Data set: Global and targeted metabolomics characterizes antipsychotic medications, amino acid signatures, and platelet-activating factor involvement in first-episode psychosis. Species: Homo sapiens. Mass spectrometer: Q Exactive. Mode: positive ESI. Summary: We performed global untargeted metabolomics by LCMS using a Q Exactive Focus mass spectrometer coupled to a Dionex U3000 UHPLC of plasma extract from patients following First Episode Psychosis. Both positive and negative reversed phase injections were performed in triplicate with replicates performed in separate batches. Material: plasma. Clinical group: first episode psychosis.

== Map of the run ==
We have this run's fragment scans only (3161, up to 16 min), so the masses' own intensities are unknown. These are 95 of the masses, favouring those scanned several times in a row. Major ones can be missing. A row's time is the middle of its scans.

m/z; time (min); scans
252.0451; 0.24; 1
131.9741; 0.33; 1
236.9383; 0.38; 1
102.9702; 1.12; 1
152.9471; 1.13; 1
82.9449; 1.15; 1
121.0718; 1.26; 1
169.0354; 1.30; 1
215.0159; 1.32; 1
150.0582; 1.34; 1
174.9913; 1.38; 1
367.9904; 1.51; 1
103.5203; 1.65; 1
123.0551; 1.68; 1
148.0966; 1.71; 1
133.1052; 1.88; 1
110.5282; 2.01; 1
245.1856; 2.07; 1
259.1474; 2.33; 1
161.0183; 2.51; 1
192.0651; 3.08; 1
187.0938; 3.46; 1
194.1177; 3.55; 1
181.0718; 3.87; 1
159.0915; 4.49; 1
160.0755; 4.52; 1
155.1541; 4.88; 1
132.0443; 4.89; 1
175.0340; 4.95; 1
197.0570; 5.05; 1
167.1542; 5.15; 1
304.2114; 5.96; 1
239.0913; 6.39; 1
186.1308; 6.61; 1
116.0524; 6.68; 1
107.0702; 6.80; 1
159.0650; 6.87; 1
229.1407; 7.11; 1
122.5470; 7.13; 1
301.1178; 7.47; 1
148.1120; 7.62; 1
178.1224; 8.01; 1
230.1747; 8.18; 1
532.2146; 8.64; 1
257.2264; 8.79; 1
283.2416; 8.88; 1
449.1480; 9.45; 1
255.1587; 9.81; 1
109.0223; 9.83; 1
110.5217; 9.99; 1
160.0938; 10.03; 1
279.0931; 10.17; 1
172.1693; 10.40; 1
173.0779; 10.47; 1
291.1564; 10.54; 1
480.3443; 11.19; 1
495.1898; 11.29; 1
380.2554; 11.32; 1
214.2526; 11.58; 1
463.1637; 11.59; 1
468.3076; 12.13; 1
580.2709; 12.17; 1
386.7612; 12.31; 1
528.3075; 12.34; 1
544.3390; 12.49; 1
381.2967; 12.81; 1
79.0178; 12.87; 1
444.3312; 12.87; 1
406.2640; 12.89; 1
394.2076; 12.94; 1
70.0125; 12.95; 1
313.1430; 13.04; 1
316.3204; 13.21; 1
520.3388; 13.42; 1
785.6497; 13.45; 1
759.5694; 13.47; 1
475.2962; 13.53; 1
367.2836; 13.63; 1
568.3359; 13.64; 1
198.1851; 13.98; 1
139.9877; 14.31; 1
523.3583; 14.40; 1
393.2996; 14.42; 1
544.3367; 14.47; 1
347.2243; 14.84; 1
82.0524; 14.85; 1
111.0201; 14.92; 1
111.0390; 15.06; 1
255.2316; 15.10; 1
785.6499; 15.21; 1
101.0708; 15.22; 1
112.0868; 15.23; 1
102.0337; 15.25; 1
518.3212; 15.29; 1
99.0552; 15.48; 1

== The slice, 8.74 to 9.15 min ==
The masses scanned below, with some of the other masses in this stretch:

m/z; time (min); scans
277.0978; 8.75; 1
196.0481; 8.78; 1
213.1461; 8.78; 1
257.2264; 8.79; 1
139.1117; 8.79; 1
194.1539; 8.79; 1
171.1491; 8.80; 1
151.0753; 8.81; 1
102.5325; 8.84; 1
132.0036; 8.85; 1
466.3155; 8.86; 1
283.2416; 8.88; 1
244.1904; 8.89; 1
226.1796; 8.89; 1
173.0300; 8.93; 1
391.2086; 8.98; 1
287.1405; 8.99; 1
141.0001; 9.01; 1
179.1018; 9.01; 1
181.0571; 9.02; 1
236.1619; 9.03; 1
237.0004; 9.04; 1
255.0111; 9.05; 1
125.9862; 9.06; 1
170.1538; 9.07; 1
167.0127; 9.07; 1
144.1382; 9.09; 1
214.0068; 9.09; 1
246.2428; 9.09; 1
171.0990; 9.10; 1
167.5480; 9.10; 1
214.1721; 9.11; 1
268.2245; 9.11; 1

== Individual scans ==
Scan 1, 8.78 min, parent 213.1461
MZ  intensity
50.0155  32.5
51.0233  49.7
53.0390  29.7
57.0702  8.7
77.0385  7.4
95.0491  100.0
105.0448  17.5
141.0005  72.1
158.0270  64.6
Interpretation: Small ions: 57.0702 C4H9+. No formula scored well. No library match.

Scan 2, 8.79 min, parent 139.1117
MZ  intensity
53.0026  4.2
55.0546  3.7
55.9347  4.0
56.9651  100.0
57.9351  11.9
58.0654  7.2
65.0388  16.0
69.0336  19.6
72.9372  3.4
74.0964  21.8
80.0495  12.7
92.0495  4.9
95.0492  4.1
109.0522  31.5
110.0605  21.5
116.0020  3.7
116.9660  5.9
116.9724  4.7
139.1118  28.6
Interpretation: Best ion formula, uncertain: C9H15O+. Some main peaks are unassigned, so the spectrum may be mixed.

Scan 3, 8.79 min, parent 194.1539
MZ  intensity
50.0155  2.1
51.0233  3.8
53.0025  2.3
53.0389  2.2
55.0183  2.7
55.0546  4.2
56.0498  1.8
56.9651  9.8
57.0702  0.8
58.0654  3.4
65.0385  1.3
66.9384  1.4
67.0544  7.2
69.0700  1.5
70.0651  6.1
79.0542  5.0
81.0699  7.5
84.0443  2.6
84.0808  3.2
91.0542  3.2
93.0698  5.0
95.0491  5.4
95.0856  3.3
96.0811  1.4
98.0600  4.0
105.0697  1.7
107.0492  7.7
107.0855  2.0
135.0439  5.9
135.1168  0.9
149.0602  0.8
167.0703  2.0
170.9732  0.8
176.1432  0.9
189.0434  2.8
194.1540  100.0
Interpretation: Best ion formula, uncertain: C12H20NO+.
Assigned peaks: m/z 194.1540 precursor | m/z 176.1432 C12H18N+ (H2O lost) | m/z 135.1168 C10H15+ (C2H5NO lost) | m/z 107.0855 C8H11+ (C4H9NO lost) | m/z 107.0492 C7H7O+ (C5H13N lost) | m/z 105.0697 C8H9+ (C4H11NO lost) | m/z 98.0600 C5H8NO+ (C7H12 lost) | m/z 96.0811 C6H10N+ (C6H10O lost) | m/z 95.0856 C7H11+ (C5H9NO lost) | m/z 95.0491 C6H7O+ (C6H13N lost) | m/z 93.0698 C7H9+ (C5H11NO lost) | m/z 91.0542 C7H7+ (C5H13NO lost) | m/z 84.0808 C5H10N+ (C7H10O lost) | m/z 84.0443 C4H6NO+ (C8H14 lost) | m/z 81.0699 C6H9+ (C6H11NO lost) | m/z 79.0542 C6H7+ (C6H13NO lost) | m/z 70.0651 C4H8N+ (C8H12O lost) | m/z 69.0700 C5H9+ (C7H11NO lost) | m/z 67.0544 C5H7+ (C7H13NO lost) | m/z 65.0385 C5H5+ (C7H15NO lost) | m/z 58.0654 C3H8N+ (C9H12O lost) | m/z 57.0702 C4H9+ (C8H11NO lost) | m/z 56.0498 C3H6N+ (C9H14O lost) | m/z 55.0546 C4H7+ (C8H13NO lost) | m/z 55.0183 C3H3O+ (C9H17N lost) | m/z 53.0389 C4H5+ (C8H15NO lost) | m/z 53.0025 C3HO+ (C9H19N lost) | m/z 51.0233 C4H3+ (C8H17NO lost) | m/z 50.0155 C4H2+•

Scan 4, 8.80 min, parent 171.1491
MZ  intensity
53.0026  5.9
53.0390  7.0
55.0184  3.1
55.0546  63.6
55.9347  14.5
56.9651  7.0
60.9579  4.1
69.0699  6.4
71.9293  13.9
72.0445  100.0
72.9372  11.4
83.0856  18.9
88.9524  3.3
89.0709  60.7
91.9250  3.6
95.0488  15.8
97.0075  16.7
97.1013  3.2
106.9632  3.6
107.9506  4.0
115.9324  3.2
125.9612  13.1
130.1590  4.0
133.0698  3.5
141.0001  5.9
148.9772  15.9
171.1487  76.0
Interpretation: Ion C9H19N2O+, likely [M+H]+ of C9H18N2O; structure open. A better scan would help confirm this.
Assigned peaks: m/z 171.1487 precursor | m/z 89.0709 C3H9N2O+ (C6H10 lost) | m/z 83.0856 C6H11+ (C3H8N2O lost) | m/z 72.0445 C3H6NO+ (C6H13N lost) | m/z 69.0699 C5H9+ (C4H10N2O lost) | m/z 55.0546 C4H7+ (C5H12N2O lost) | m/z 53.0390 C4H5+ (C5H14N2O lost) | m/z 53.0026 C3HO+
Structure candidates for C9H18N2O [M+H]+, most likely first: 3-Cyclohexyl-1,1-dimethylurea, CN(C)C(=O)NC1CCCCC1: 0.28 | N,N,4,4,6-pentamethyl-5,6-dihydro-1,3-oxazin-2-amine, CC1CC(C)(C)N=C(N(C)C)O1: 0.03 | not listed: 0.69

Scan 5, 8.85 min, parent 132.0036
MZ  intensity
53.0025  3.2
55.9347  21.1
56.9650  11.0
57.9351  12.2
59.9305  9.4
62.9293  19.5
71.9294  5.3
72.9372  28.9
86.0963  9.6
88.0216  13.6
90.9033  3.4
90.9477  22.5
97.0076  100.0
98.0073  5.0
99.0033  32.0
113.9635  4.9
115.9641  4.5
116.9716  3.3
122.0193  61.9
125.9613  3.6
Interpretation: Likely inorganic or metal-containing ion. A better scan would help confirm this.

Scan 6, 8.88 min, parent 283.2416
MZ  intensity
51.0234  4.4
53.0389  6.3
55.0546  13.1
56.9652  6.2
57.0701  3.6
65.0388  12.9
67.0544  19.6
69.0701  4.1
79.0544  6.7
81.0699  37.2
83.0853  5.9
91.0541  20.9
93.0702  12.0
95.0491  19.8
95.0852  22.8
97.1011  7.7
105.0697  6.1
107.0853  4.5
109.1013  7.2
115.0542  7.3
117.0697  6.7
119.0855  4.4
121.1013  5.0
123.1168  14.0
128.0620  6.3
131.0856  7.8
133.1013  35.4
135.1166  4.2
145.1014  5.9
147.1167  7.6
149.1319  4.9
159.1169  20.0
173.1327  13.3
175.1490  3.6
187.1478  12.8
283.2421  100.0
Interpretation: Best ion formula, uncertain: C21H31+.
Assigned peaks: m/z 283.2421 precursor | m/z 187.1478 C14H19+ (C7H12 lost) | m/z 175.1490 C13H19+ (C8H12 lost) | m/z 173.1327 C13H17+ (C8H14 lost) | m/z 159.1169 C12H15+ (C9H16 lost) | m/z 149.1319 C11H17+ (C10H14 lost) | m/z 147.1167 C11H15+ (C10H16 lost) | m/z 145.1014 C11H13+ (C10H18 lost) | m/z 135.1166 C10H15+ (C11H16 lost) | m/z 133.1013 C10H13+ (C11H18 lost) | m/z 131.0856 C10H11+ (C11H20 lost) | m/z 128.0620 C10H8+• | m/z 123.1168 C9H15+ (C12H16 lost) | m/z 121.1013 C9H13+ (C12H18 lost) | m/z 119.0855 C9H11+ (C12H20 lost) | m/z 117.0697 C9H9+ (C12H22 lost) | m/z 115.0542 C9H7+ (C12H24 lost) | m/z 109.1013 C8H13+ (C13H18 lost) | m/z 107.0853 C8H11+ (C13H20 lost) | m/z 105.0697 C8H9+ (C13H22 lost) | m/z 97.1011 C7H13+ (C14H18 lost) | m/z 95.0852 C7H11+ (C14H20 lost) | m/z 93.0702 C7H9+ (C14H22 lost) | m/z 91.0541 C7H7+ (C14H24 lost) | m/z 83.0853 C6H11+ | m/z 81.0699 C6H9+ | m/z 79.0544 C6H7+ | m/z 69.0701 C5H9+ | m/z 67.0544 C5H7+ | m/z 65.0388 C5H5+ | m/z 57.0701 C4H9+ | m/z 55.0546 C4H7+ | m/z 53.0389 C4H5+ | m/z 51.0234 C4H3+

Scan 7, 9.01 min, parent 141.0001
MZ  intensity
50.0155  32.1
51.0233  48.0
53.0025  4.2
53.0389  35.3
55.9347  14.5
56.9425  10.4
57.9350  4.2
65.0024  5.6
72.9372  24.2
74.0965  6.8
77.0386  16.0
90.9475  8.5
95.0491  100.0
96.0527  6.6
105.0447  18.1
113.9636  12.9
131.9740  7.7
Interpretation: Ion formula C6H5O2S+; adduct and structure open. Some main peaks are unassigned, so the spectrum may be mixed.

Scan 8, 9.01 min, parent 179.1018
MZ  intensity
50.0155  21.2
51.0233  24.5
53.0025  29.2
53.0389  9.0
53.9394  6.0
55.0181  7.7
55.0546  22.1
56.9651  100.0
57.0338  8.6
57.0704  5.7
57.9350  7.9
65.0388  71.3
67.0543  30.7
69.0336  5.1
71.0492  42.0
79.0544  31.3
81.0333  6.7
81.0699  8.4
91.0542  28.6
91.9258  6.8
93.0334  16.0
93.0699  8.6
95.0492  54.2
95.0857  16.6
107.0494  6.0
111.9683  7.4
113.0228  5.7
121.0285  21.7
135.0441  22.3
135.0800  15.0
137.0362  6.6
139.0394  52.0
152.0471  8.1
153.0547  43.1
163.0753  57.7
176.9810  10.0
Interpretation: Small ions: 71.0492 C4H7O+, 57.0338 C3H5O+. No formula scored well. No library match.

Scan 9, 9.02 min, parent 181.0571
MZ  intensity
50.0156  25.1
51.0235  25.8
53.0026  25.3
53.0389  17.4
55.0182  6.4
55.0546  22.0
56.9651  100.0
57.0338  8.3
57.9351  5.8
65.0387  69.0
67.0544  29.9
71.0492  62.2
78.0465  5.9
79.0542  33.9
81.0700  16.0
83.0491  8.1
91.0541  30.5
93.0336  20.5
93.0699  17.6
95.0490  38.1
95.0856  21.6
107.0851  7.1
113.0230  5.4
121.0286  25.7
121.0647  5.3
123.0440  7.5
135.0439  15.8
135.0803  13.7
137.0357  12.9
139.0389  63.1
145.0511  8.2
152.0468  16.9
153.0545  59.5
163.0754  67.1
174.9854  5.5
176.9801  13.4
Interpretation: Small ions: 135.0803 C9H11O+, 121.0647 C8H9O+, 113.0230 C5H5O3+, 107.0851 C8H11+, 83.0491 C5H7O+, 71.0492 C4H7O+, 57.0338 C3H5O+, 55.0546 C4H7+, 55.0182 C3H3O+, 53.0389 C4H5+, 51.0235 C4H3+. No formula scored well. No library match.

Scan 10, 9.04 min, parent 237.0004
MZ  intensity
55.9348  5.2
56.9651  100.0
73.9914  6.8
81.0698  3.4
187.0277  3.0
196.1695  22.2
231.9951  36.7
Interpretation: Likely calcium adduct ion: CaC8H9N2O2S+.

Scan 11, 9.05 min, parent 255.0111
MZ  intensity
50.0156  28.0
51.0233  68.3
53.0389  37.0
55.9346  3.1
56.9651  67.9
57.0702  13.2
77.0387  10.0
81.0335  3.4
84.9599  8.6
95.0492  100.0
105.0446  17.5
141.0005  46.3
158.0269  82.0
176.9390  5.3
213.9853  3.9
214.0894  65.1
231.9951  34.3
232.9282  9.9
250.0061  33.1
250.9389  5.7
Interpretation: Small ions: 53.0389 C4H5+, 51.0233 C4H3+. No formula scored well. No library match.

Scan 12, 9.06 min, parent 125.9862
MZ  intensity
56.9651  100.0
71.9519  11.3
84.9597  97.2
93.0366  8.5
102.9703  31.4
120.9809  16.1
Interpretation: Likely inorganic or metal-containing ion.

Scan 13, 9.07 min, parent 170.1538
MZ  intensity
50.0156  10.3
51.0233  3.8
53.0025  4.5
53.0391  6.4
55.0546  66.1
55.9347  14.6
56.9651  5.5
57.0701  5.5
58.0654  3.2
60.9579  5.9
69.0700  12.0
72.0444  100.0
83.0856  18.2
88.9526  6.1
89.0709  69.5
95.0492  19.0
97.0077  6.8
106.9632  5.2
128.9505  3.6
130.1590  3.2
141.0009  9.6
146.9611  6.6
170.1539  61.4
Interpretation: Ion C10H20NO+, likely [M+H]+ of C10H19NO; structure open.
Assigned peaks: m/z 170.1539 precursor | m/z 83.0856 C6H11+ (C4H9NO lost) | m/z 72.0444 C3H6NO+ (C7H14 lost) | m/z 69.0700 C5H9+ (C5H11NO lost) | m/z 57.0701 C4H9+ (C6H11NO lost) | m/z 55.0546 C4H7+ (C6H13NO lost) | m/z 53.0391 C4H5+ (C6H15NO lost) | m/z 53.0025 C3HO+ | m/z 50.0156 C4H2+•

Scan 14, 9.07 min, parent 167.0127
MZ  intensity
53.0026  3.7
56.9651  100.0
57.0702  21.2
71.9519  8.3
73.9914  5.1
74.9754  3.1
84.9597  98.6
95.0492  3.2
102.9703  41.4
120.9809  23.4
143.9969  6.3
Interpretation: Likely inorganic or metal-containing ion.

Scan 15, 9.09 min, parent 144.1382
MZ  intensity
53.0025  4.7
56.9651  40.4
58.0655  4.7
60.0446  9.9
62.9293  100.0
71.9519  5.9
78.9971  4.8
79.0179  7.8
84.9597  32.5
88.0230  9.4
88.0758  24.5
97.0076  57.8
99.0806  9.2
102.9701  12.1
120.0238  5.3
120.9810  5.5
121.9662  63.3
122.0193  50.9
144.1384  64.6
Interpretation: Ion C8H18NO+, likely [M+H]+ of C8H17NO; structure open. Some main peaks are unassigned, so the spectrum may be mixed.

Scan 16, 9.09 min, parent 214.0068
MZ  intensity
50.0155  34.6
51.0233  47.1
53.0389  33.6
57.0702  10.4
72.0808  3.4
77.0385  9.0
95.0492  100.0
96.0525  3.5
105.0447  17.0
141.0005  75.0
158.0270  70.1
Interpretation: No formula scored well. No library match.

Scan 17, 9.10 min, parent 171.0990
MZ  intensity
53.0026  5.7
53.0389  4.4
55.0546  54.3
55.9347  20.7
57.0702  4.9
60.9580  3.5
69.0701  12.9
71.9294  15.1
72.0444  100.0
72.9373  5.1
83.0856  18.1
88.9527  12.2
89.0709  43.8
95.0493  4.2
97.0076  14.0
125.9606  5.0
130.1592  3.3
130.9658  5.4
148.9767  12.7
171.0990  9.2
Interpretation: No formula scored well. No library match.

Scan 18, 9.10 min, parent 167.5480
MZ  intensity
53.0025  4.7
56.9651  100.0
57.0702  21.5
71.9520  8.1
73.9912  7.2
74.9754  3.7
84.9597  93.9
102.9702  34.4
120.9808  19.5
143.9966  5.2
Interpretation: Likely inorganic or metal-containing ion.

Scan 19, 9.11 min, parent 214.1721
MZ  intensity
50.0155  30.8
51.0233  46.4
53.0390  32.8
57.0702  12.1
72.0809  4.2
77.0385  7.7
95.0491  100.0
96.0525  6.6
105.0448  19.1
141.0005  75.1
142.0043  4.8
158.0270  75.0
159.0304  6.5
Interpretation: No formula scored well. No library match.

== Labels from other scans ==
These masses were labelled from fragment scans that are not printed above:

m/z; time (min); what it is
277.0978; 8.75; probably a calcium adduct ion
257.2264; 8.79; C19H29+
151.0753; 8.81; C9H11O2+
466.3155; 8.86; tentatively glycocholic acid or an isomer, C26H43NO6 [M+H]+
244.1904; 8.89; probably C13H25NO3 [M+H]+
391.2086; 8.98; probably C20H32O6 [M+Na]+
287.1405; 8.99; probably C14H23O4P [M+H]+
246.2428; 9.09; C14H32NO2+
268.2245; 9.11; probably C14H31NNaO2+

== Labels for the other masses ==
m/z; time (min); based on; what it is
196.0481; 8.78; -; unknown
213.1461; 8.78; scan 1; unknown
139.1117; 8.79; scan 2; tentatively C9H15O+ (the spectrum may be mixed)
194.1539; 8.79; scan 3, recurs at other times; tentatively C12H20NO+ (perhaps background, or a peak's tail)
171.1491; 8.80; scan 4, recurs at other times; probably C9H18N2O [M+H]+ (perhaps background, or a peak's tail)
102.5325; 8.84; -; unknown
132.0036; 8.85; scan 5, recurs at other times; probably an inorganic or metal-containing ion (perhaps background, or a peak's tail)
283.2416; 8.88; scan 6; tentatively C21H31+
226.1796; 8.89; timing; probably [M+H-H2O]+ of the molecule that gives 244.1904 (C13H25NO3)
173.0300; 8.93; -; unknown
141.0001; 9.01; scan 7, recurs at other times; probably C6H5O2S+ (the spectrum may be mixed) (perhaps background, or a peak's tail)
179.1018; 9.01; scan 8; unknown
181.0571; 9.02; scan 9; unknown
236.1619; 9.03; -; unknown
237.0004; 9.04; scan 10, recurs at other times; probably a calcium adduct ion (perhaps background, or a peak's tail)
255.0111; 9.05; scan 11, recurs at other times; unknown (perhaps background, or a peak's tail)
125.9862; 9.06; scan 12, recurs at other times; probably an inorganic or metal-containing ion (perhaps background, or a peak's tail)
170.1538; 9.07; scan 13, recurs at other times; probably C10H19NO [M+H]+ (perhaps background, or a peak's tail)
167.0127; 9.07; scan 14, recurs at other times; probably an inorganic or metal-containing ion (perhaps background, or a peak's tail)
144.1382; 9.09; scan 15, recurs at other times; probably C8H17NO [M+H]+ (the spectrum may be mixed) (perhaps background, or a peak's tail)
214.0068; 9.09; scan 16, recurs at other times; unknown (perhaps background, or a peak's tail)
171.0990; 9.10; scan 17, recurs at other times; unknown (perhaps background, or a peak's tail)
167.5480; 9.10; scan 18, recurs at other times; probably an inorganic or metal-containing ion (perhaps background, or a peak's tail)
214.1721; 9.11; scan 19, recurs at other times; unknown (perhaps background, or a peak's tail)

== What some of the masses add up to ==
- At 8.89 min, 2 masses probably come from one molecule, C13H25NO3: 244.1904 [M+H]+ and 226.1796 [M+H-H2O]+.